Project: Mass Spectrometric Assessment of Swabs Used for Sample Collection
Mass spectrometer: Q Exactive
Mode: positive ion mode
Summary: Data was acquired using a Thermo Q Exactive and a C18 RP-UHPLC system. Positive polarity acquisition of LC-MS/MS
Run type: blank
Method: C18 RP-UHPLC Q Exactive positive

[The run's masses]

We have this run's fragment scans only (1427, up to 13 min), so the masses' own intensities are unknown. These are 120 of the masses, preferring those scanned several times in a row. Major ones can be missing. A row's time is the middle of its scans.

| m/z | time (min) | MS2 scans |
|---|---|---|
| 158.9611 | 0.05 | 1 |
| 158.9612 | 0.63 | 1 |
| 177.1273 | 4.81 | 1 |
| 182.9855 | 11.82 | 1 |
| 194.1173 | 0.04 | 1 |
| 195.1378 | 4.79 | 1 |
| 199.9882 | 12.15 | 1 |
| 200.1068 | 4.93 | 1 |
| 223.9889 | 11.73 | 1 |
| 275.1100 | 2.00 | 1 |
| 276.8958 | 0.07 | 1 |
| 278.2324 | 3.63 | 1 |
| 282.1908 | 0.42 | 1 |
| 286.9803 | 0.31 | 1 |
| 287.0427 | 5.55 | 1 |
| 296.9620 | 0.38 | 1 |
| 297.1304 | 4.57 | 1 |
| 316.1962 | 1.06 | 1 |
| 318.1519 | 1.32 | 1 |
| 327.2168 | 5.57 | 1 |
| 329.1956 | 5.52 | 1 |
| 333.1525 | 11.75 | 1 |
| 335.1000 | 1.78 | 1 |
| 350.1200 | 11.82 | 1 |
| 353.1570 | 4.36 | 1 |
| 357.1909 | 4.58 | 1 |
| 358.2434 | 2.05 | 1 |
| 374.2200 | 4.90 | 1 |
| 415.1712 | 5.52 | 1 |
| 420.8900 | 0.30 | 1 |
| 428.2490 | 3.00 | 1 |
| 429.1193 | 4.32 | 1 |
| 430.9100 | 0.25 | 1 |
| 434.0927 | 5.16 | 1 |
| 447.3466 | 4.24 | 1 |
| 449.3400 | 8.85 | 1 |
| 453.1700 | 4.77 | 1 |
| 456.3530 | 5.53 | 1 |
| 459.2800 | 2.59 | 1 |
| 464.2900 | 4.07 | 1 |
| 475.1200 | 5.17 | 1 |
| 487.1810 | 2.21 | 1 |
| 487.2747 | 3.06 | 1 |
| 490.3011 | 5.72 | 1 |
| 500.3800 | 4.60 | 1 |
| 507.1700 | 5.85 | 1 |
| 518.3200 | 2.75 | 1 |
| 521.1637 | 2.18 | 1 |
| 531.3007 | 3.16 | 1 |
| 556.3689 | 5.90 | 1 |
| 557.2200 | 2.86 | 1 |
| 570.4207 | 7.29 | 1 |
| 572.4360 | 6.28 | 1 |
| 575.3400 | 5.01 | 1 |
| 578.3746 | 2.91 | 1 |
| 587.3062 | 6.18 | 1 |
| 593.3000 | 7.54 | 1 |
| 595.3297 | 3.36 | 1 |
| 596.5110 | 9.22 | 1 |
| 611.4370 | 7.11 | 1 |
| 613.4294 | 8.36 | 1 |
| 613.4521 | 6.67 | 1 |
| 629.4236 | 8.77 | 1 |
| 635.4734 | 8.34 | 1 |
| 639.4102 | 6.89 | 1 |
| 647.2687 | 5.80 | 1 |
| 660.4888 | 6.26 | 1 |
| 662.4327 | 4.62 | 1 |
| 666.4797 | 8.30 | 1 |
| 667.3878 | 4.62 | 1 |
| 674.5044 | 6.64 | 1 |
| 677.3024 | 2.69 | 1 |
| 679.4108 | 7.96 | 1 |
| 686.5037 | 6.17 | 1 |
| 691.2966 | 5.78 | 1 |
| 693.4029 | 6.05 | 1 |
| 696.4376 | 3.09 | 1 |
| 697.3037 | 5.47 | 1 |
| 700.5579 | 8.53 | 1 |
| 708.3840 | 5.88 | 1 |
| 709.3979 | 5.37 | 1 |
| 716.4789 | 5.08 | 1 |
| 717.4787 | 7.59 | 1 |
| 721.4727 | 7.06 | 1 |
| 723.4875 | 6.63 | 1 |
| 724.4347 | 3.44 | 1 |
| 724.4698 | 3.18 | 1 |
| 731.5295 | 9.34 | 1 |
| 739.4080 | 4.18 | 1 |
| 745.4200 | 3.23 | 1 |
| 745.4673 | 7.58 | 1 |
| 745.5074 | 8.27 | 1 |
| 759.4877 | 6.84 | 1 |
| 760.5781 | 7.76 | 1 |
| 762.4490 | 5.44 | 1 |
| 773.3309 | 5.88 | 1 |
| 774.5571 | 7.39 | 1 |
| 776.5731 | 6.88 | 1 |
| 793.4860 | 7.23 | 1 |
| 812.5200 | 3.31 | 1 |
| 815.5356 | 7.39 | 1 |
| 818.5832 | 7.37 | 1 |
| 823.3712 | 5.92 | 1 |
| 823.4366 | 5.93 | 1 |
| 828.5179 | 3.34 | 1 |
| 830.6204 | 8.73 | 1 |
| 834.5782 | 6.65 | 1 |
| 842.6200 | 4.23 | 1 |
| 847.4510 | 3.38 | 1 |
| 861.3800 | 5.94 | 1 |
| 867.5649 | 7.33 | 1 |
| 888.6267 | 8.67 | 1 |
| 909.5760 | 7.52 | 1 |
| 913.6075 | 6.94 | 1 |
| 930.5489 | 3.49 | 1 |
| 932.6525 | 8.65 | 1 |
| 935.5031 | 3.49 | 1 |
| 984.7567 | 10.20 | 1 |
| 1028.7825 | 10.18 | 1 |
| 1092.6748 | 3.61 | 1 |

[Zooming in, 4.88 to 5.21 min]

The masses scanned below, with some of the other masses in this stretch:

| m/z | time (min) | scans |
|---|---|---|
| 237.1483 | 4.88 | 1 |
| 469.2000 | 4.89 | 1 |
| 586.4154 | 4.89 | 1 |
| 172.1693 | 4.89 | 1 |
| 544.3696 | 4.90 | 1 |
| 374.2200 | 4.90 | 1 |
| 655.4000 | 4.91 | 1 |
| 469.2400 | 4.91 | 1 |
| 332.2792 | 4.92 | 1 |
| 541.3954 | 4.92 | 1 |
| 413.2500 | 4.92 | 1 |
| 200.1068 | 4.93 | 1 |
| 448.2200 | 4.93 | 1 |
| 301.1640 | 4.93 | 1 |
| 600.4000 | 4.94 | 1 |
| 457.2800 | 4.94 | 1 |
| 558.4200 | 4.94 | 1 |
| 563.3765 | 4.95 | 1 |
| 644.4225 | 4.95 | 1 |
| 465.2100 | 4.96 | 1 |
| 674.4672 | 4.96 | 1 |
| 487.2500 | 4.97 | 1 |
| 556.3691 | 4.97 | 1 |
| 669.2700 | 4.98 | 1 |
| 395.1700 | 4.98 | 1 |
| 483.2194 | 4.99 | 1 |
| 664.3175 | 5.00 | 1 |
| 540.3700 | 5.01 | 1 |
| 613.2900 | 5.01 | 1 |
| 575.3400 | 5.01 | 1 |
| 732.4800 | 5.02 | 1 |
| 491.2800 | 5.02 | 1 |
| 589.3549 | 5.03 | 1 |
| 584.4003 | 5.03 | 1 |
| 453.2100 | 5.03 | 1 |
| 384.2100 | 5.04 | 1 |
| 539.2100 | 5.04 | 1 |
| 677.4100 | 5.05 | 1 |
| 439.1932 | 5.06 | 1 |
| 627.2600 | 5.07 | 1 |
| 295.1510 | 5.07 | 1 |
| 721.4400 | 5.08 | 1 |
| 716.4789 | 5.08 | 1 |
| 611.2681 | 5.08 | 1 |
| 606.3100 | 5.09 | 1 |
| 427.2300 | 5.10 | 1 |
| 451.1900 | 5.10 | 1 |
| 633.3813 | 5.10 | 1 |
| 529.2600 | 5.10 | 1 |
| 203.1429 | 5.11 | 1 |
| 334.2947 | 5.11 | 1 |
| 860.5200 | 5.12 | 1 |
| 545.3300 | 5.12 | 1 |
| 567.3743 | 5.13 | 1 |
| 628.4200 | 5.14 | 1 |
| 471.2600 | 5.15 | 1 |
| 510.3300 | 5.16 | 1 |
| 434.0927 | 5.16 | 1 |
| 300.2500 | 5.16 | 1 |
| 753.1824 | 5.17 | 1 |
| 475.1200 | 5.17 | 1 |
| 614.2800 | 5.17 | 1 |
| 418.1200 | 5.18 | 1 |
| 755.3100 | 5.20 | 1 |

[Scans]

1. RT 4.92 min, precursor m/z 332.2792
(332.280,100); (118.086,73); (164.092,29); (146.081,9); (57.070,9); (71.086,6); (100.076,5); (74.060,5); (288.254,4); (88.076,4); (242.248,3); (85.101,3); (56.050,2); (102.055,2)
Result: Composition C18H38NO4+; not identified further. (p = 0.99).
Annotated peaks:
  57.070 = C4H9+
  71.086 = C5H11+
  74.060 = C3H8NO+
  85.101 = C6H13+
  88.076 = C4H10NO+
  100.076 = C5H10NO+
  118.086 = C5H12NO2+
  146.081 = C6H12NO3+
  164.092 = C6H14NO4+
  242.248 = C15H32NO+ (loss of C3H6O3)
  288.254 = C16H34NO3+ (loss of C2H4O)
  332.280 = C18H38NO4+ precursor

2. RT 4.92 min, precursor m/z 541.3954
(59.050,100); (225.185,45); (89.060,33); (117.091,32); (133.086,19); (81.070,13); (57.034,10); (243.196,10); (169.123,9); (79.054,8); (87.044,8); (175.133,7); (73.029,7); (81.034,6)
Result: Likely PPG (9), CC(O)COC(C)COC(C)COC(C)COC(C)COC(C)COC(C)COC(C)COC(C)CO or a close isomer (C27H56O10, [M+H]+). (p = 0.75).
Ranked candidates for C27H56O10 [M+H]+:
  PPG (9), CC(O)COC(C)COC(C)COC(C)COC(C)COC(C)COC(C)COC(C)COC(C)CO, p=42%
  something else, p=58%
Annotated peaks:
  57.034 = C3H5O+
  59.050 = C3H7O+
  73.029 = C3H5O2+
  79.054 = C6H7+
  81.034 = C5H5O+
  81.070 = C6H9+
  87.044 = C4H7O2+
  89.060 = C4H9O2+
  117.091 = C6H13O2+
  169.123 = C10H17O2+
  175.133 = C9H19O3+
  225.185 = C14H25O2+
  243.196 = C14H27O3+

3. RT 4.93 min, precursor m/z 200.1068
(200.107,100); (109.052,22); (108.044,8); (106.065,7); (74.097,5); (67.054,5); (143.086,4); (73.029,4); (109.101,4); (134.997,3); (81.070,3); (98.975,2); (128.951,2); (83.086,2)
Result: Likely formula C13H13NO ([M+H]+, ion C13H14NO+). (p = 0.99). Class: Benzene and substituted derivatives.
Annotated peaks:
  67.054 = C5H7+
  81.070 = C6H9+
  106.065 = C7H8N+ (loss of C6H6O)
  108.044 = C6H6NO+ (loss of C7H8)
  109.052 = C6H7NO+•
  143.086 = C11H11+ (loss of C2H3NO)
  200.107 = C13H14NO+ precursor

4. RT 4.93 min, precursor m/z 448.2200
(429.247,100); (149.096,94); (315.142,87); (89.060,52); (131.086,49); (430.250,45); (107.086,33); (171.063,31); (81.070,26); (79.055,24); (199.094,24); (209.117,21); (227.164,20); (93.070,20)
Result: By mass alone: 131.086 C10H11+, 107.086 C8H11+, 93.070 C7H9+, 89.060 C4H9O2+, 81.070 C6H9+, 79.055 C6H7+. Often a marker: 89.060 (polyethylene glycol unit); isomers are possible. No formula scored well. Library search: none.

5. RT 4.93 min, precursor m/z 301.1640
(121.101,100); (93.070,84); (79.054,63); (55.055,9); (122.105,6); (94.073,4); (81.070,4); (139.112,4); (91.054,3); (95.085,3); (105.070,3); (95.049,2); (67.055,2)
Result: Likely formula C15H24O6 ([M+H]+, ion C15H25O6+). (p = 0.90).
Annotated peaks:
  55.055 = C4H7+
  79.054 = C6H7+
  93.070 = C7H9+
  121.101 = C9H13+

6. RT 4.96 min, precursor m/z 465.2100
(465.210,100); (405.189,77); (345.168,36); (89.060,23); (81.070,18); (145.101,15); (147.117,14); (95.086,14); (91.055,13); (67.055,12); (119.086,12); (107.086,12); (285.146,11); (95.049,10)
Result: Likely formula C22H34O9 ([M+Na]+, ion C22H34NaO9+). (p = 0.94).
Annotated peaks:
  67.055 = C5H7+
  81.070 = C6H9+
  89.060 = C4H9O2+
  91.055 = C7H7+
  95.049 = C6H7O+
  95.086 = C7H11+
  107.086 = C8H11+
  119.086 = C9H11+
  145.101 = C11H13+
  147.117 = C11H15+
  285.146 = C16H22NaO3+
  405.189 = C20H30NaO7+ (loss of C2H4O2)
  465.210 = C22H34NaO9+ precursor

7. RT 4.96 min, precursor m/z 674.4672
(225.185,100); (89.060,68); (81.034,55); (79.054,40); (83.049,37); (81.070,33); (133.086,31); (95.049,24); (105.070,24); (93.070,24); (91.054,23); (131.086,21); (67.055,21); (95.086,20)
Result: By mass alone: 131.086 C10H11+, 105.070 C8H9+, 95.086 C7H11+, 93.070 C7H9+, 91.054 C7H7+, 89.060 C4H9O2+, 81.070 C6H9+, 79.054 C6H7+, 67.055 C5H7+. Often a marker: 91.054 (benzyl or tropylium), 89.060 (polyethylene glycol unit); isomers are possible. No formula scored well. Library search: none.

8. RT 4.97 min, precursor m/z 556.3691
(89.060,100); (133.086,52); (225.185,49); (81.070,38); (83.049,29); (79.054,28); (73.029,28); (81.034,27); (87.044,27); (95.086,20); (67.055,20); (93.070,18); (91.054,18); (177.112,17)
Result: By mass alone: 95.086 C7H11+, 93.070 C7H9+, 91.054 C7H7+, 89.060 C4H9O2+, 87.044 C4H7O2+, 81.070 C6H9+, 79.054 C6H7+, 73.029 C3H5O2+, 67.055 C5H7+. Often a marker: 91.054 (benzyl or tropylium), 89.060 (polyethylene glycol unit); isomers are possible. Ranked ion formulas (unconfirmed): C26H54NO11+, score 0.20. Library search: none.

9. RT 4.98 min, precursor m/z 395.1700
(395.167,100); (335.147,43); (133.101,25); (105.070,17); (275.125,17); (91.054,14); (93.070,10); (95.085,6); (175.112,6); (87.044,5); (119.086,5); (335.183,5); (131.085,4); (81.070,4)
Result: Likely formula C18H28O8 ([M+Na]+, ion C18H28NaO8+). (p = 0.95). Class: Carboxylic acids and derivatives.
Ranked candidates for C18H28O8 [M+Na]+:
  [2,4,5-tris(acetyloxymethyl)cyclohexyl]methyl acetate, CC(=O)OCC1CC(COC(C)=O)C(COC(C)=O)CC1COC(C)=O, p=18%
  CC(=O)OC(C)CC(CC(CC1CCCC(=O)O1)OC(C)=O)OC(C)=O (in silico), p=3%
  something else, p=79%
Annotated peaks:
  81.070 = C6H9+
  87.044 = C4H7O2+
  91.054 = C7H7+
  93.070 = C7H9+
  95.085 = C7H11+
  105.070 = C8H9+
  119.086 = C9H11+
  131.085 = C10H11+
  175.112 = C12H15O+
  275.125 = C14H20NaO4+
  335.147 = C16H24NaO6+ (loss of C2H4O2)
  395.167 = C18H28NaO8+ precursor

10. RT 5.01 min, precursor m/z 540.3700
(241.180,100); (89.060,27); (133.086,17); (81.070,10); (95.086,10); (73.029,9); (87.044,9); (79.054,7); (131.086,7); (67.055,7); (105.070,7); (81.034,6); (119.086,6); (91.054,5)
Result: Likely formula C26H50O10 ([M+NH4]+, ion C26H54NO10+). (p = 0.95).
Annotated peaks:
  67.055 = C5H7+
  73.029 = C3H5O2+
  79.054 = C6H7+
  81.034 = C5H5O+
  81.070 = C6H9+
  87.044 = C4H7O2+
  89.060 = C4H9O2+
  91.054 = C7H7+
  95.086 = C7H11+
  105.070 = C8H9+
  119.086 = C9H11+
  131.086 = C10H11+
  241.180 = C14H25O3+

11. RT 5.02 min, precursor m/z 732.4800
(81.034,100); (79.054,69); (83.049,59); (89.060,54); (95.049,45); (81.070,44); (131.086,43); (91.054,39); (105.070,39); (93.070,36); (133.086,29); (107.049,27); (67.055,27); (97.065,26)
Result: By mass alone: 131.086 C10H11+, 105.070 C8H9+, 93.070 C7H9+, 91.054 C7H7+, 89.060 C4H9O2+, 81.070 C6H9+, 79.054 C6H7+, 67.055 C5H7+. Often a marker: 91.054 (benzyl or tropylium), 89.060 (polyethylene glycol unit); isomers are possible. Ranked ion formulas (unconfirmed): C38H71NO10P+, score 0.34. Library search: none.

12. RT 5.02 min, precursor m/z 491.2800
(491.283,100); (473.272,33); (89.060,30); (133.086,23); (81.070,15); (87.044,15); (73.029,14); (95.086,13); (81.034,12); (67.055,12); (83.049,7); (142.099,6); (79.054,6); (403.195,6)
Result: Mass differences fit H2O to 473.272. By mass alone: 95.086 C7H11+, 89.060 C4H9O2+, 87.044 C4H7O2+, 81.070 C6H9+, 79.054 C6H7+, 73.029 C3H5O2+, 67.055 C5H7+. Often a marker: 89.060 (polyethylene glycol unit); isomers are possible. No formula scored well. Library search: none.

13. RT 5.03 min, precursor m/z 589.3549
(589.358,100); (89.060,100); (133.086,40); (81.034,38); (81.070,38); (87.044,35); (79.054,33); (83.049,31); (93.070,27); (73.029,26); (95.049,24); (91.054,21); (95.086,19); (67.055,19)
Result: By mass alone: 95.086 C7H11+, 93.070 C7H9+, 91.054 C7H7+, 89.060 C4H9O2+, 87.044 C4H7O2+, 81.070 C6H9+, 79.054 C6H7+, 73.029 C3H5O2+, 67.055 C5H7+. Often a marker: 91.054 (benzyl or tropylium), 89.060 (polyethylene glycol unit); isomers are possible. Ranked ion formulas (unconfirmed): C30H53O11+, score 0.14. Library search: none.

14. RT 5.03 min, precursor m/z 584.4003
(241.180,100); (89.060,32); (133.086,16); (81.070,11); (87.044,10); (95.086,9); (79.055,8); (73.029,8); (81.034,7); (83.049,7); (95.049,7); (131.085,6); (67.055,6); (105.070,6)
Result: Likely formula C28H54O11 ([M+NH4]+, ion C28H58NO11+). (p = 0.94).
Annotated peaks:
  67.055 = C5H7+
  73.029 = C3H5O2+
  79.055 = C6H7+
  81.034 = C5H5O+
  81.070 = C6H9+
  83.049 = C5H7O+
  87.044 = C4H7O2+
  89.060 = C4H9O2+
  95.049 = C6H7O+
  95.086 = C7H11+
  105.070 = C8H9+
  131.085 = C10H11+
  241.180 = C14H25O3+

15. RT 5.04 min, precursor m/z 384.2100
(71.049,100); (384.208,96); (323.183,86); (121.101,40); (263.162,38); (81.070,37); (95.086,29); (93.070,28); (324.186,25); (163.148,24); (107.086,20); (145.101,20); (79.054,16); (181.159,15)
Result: By mass alone: 163.148 C12H19+, 145.101 C11H13+, 121.101 C9H13+, 107.086 C8H11+, 95.086 C7H11+, 93.070 C7H9+, 81.070 C6H9+, 79.054 C6H7+. No formula scored well. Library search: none.

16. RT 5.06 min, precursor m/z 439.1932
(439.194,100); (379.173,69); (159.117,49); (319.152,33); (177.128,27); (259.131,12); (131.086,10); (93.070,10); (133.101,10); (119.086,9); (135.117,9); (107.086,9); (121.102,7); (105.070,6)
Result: Likely formula C20H32O9 ([M+Na]+, ion C20H32NaO9+). (p = 0.97).
Annotated peaks:
  93.070 = C7H9+
  105.070 = C8H9+
  107.086 = C8H11+
  119.086 = C9H11+
  121.102 = C9H13+
  131.086 = C10H11+
  135.117 = C10H15+
  159.117 = C12H15+
  177.128 = C12H17O+
  259.131 = C14H20NaO3+
  319.152 = C16H24NaO5+
  379.173 = C18H28NaO7+ (loss of C2H4O2)
  439.194 = C20H32NaO9+ precursor

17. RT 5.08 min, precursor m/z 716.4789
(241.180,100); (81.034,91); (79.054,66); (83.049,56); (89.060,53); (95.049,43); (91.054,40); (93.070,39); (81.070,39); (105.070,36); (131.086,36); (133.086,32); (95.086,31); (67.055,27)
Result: By mass alone: 131.086 C10H11+, 105.070 C8H9+, 95.086 C7H11+, 93.070 C7H9+, 91.054 C7H7+, 89.060 C4H9O2+, 81.070 C6H9+, 79.054 C6H7+, 67.055 C5H7+. Often a marker: 91.054 (benzyl or tropylium), 89.060 (polyethylene glycol unit); isomers are possible. No formula scored well. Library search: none.

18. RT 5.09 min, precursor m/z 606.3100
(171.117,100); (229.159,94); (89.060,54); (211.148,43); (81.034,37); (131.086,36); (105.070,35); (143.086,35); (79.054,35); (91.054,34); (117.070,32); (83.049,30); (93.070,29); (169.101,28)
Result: Likely formula C28H44O13 ([M+NH4]+, ion C28H48NO13+). (p = 0.97).
Annotated peaks:
  79.054 = C6H7+
  81.034 = C5H5O+
  83.049 = C5H7O+
  89.060 = C4H9O2+
  91.054 = C7H7+
  93.070 = C7H9+
  105.070 = C8H9+
  117.070 = C9H9+
  131.086 = C10H11+
  143.086 = C11H11+
  169.101 = C13H13+
  171.117 = C13H15+
  211.148 = C16H19+
  229.159 = C16H21O+

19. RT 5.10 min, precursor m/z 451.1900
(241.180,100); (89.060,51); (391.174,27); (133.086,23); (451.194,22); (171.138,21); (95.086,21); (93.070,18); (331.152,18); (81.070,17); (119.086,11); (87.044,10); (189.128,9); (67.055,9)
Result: By mass alone: 119.086 C9H11+, 95.086 C7H11+, 93.070 C7H9+, 89.060 C4H9O2+, 87.044 C4H7O2+, 81.070 C6H9+, 67.055 C5H7+. Often a marker: 89.060 (polyethylene glycol unit); isomers are possible. Ranked ion formulas (unconfirmed): C18H31N2O11+, score 0.14. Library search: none.

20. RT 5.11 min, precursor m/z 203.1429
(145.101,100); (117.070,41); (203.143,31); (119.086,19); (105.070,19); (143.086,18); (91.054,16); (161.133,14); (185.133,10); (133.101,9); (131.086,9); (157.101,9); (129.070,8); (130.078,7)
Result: Composition C14H19O+; not identified further. (p = 1.00).
Annotated peaks:
  91.054 = C7H7+
  105.070 = C8H9+ (loss of C6H10O)
  117.070 = C9H9+ (loss of C5H10O)
  119.086 = C9H11+ (loss of C5H8O)
  129.070 = C10H9+ (loss of C4H10O)
  131.086 = C10H11+ (loss of C4H8O)
  143.086 = C11H11+ (loss of C3H8O)
  145.101 = C11H13+ (loss of C3H6O)
  157.101 = C12H13+ (loss of C2H6O)
  161.133 = C12H17+ (loss of C2H2O)
  185.133 = C14H17+ (loss of H2O)
  203.143 = C14H19O+ precursor

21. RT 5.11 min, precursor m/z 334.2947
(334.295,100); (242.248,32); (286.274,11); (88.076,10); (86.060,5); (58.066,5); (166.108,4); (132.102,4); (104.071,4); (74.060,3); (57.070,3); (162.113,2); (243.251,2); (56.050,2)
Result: Likely formula C18H39NO4 ([M+H]+, ion C18H40NO4+). (p = 0.94).
Ranked candidates for C18H39NO4 [M+H]+:
  CCCCCCCCCCCC[N+]([O-])(CCO)CCOCCO (in silico), p=12%
  3-[2,3-dihydroxypropyl(dodecyl)amino]propane-1,2-diol, CCCCCCCCCCCCN(CC(O)CO)CC(O)CO, p=11%
  something else, p=77%
Annotated peaks:
  56.050 = C3H6N+
  57.070 = C4H9+
  58.066 = C3H8N+
  74.060 = C3H8NO+
  86.060 = C4H8NO+
  88.076 = C4H10NO+
  104.071 = C4H10NO2+
  132.102 = C6H14NO2+
  162.113 = C7H16NO3+
  166.108 = C6H16NO4+
  242.248 = C15H32NO+ (loss of C3H8O3)
  286.274 = C17H36NO2+ (loss of CH4O2)
  334.295 = C18H40NO4+ precursor

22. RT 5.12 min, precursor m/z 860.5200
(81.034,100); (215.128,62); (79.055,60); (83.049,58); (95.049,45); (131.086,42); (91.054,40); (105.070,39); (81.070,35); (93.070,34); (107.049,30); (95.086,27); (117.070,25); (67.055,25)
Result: By mass alone: 131.086 C10H11+, 117.070 C9H9+, 105.070 C8H9+, 95.086 C7H11+, 93.070 C7H9+, 91.054 C7H7+, 81.070 C6H9+, 79.055 C6H7+, 67.055 C5H7+. Often a marker: 91.054 (benzyl or tropylium); isomers are possible. No formula scored well. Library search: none.

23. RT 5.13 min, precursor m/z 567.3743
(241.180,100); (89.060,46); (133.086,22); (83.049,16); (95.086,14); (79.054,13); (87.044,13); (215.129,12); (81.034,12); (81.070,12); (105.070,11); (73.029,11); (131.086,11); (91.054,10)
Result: Tentative composition C28H55O11+. (p = 0.88).
Annotated peaks:
  73.029 = C3H5O2+
  79.054 = C6H7+
  81.034 = C5H5O+
  81.070 = C6H9+
  83.049 = C5H7O+
  87.044 = C4H7O2+
  89.060 = C4H9O2+
  91.054 = C7H7+
  95.086 = C7H11+
  105.070 = C8H9+
  131.086 = C10H11+
  215.129 = C11H19O4+
  241.180 = C14H25O3+

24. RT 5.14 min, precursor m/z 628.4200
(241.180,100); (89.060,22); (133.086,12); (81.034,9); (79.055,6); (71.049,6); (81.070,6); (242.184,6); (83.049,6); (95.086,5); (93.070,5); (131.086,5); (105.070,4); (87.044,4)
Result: By mass alone: 95.086 C7H11+, 89.060 C4H9O2+, 81.070 C6H9+, 79.055 C6H7+. Often a marker: 89.060 (polyethylene glycol unit); isomers are possible. No formula scored well. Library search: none.

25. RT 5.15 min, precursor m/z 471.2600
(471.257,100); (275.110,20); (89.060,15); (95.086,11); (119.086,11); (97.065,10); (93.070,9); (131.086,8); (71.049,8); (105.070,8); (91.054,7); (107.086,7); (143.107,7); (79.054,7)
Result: By mass alone: 131.086 C10H11+, 119.086 C9H11+, 107.086 C8H11+, 105.070 C8H9+, 95.086 C7H11+, 93.070 C7H9+, 91.054 C7H7+, 89.060 C4H9O2+, 79.054 C6H7+. Often a marker: 91.054 (benzyl or tropylium), 89.060 (polyethylene glycol unit); isomers are possible. No formula scored well. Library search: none.

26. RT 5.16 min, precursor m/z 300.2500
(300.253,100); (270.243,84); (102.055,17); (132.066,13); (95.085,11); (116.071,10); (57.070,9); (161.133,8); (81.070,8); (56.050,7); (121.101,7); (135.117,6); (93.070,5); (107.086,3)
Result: By mass alone: 95.085 C7H11+, 93.070 C7H9+, 81.070 C6H9+, 57.070 C4H9+, 56.050 C3H6N+. No formula scored well. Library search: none.

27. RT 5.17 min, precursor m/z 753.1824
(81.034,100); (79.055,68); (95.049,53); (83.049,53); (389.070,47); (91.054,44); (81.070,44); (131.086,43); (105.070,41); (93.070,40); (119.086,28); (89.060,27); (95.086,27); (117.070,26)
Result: By mass alone: 131.086 C10H11+, 119.086 C9H11+, 117.070 C9H9+, 105.070 C8H9+, 95.086 C7H11+, 93.070 C7H9+, 91.054 C7H7+, 89.060 C4H9O2+, 81.070 C6H9+, 79.055 C6H7+. Often a marker: 91.054 (benzyl or tropylium), 89.060 (polyethylene glycol unit); isomers are possible. Ranked ion formulas (unconfirmed): C40H33O15+, score 0.14; C33H37O20+, score 0.10. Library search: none.

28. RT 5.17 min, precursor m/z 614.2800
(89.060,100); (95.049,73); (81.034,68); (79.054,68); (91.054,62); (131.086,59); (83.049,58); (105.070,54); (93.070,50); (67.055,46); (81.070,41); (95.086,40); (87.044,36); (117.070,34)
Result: Tentative composition C29H44NO13+. (p = 0.53).
Annotated peaks:
  67.055 = C5H7+
  79.054 = C6H7+
  81.034 = C5H5O+
  81.070 = C6H9+
  83.049 = C5H7O+
  87.044 = C4H7O2+
  89.060 = C4H9O2+
  91.054 = C7H7+
  93.070 = C7H9+
  95.049 = C6H7O+
  95.086 = C7H11+
  105.070 = C8H9+
  117.070 = C9H9+
  131.086 = C10H11+

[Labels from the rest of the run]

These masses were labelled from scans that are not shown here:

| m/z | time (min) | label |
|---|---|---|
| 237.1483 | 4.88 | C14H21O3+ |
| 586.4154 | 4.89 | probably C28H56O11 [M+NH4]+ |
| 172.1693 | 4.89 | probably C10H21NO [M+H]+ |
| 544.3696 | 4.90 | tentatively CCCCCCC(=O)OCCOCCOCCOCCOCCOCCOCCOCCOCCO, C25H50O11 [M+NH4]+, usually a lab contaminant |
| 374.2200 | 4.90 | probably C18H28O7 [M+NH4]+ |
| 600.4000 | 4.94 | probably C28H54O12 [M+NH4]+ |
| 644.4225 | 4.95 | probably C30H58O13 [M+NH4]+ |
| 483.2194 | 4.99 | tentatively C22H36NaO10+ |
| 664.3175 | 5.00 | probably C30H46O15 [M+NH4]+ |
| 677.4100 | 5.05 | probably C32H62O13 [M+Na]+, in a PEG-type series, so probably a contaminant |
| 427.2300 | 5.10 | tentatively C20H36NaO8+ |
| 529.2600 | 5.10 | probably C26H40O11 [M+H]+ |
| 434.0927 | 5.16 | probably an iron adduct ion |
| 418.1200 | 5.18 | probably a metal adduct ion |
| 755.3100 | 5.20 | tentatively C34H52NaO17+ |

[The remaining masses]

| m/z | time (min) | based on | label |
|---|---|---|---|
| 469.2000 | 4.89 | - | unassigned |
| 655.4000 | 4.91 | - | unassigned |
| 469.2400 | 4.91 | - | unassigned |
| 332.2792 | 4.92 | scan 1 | C18H38NO4+ |
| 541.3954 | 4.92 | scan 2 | likely PPG (9) or an isomer, C27H56O10 [M+H]+, usually a lab contaminant |
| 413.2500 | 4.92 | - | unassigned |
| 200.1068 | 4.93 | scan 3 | probably C13H13NO [M+H]+ |
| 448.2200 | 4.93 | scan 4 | unassigned |
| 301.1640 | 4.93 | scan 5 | probably C15H24O6 [M+H]+ |
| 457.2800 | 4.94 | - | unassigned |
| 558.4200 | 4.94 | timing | probably [M+NH4]+ of the molecule that gives 541.3954 (likely PPG (9) or an isomer), usually a lab contaminant |
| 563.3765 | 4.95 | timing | probably [M+Na]+ of the molecule that gives 541.3954 (likely PPG (9) or an isomer), usually a lab contaminant |
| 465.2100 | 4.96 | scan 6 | probably C22H34O9 [M+Na]+ |
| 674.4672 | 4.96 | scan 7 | unassigned |
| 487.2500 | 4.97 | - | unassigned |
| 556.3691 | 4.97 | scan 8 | unassigned |
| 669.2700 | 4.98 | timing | probably [M+Na]+ of the molecule that gives 664.3175 (C30H46O15) |
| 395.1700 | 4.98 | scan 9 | probably C18H28O8 [M+Na]+ |
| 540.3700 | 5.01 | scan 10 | probably C26H50O10 [M+NH4]+ |
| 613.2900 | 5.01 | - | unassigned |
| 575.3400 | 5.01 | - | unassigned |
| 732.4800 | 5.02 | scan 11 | unassigned |
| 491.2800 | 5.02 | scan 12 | unassigned |
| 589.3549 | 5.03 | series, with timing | probably [M+Na]+ of the molecule that gives 584.4003 (C28H54O11) |
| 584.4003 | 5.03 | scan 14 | probably C28H54O11 [M+NH4]+ |
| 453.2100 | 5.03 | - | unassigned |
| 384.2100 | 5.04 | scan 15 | unassigned |
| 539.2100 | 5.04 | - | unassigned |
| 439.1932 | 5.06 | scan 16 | probably C20H32O9 [M+Na]+ |
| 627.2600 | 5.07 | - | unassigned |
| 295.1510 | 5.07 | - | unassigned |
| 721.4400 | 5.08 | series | probably an ethoxylated polymer, in a series 44.026 Da apart in neutral mass |
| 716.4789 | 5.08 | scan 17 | unassigned |
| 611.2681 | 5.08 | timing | probably [M+Na]+ of the molecule that gives 606.3100 (C28H44O13) |
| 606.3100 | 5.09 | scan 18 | probably C28H44O13 [M+NH4]+ |
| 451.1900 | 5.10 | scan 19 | unassigned |
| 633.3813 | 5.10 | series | probably an ethoxylated polymer, in a series 44.026 Da apart in neutral mass |
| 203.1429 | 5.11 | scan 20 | C14H19O+ |
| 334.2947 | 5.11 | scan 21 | probably C18H39NO4 [M+H]+ |
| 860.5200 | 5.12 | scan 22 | unassigned |
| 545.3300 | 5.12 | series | probably an ethoxylated polymer, in a series 44.026 Da apart in neutral mass |
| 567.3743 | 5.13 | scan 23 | tentatively C28H55O11+ |
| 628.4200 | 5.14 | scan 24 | unassigned |
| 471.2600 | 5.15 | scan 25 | unassigned |
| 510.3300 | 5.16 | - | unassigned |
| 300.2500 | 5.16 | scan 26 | unassigned |
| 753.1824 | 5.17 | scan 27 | unassigned |
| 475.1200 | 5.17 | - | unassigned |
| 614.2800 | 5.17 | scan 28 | tentatively C29H44NO13+ |

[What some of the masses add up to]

- At 4.92 min, 3 masses probably come from one molecule, likely PPG (9) or an isomer (C27H56O10), usually a lab contaminant: 541.3954 [M+H]+, 563.3765 [M+Na]+ and 558.4200 [M+NH4]+.
- At 5.00 min, 2 masses probably come from one molecule, C30H46O15: 664.3175 [M+NH4]+ and 669.2700 [M+Na]+.
- At 5.03 min, 2 masses probably come from one molecule, C28H54O11: 584.4003 [M+NH4]+ and 589.3549 [M+Na]+.
- At 5.09 min, 2 masses probably come from one molecule, C28H44O13: 606.3100 [M+NH4]+ and 611.2681 [M+Na]+.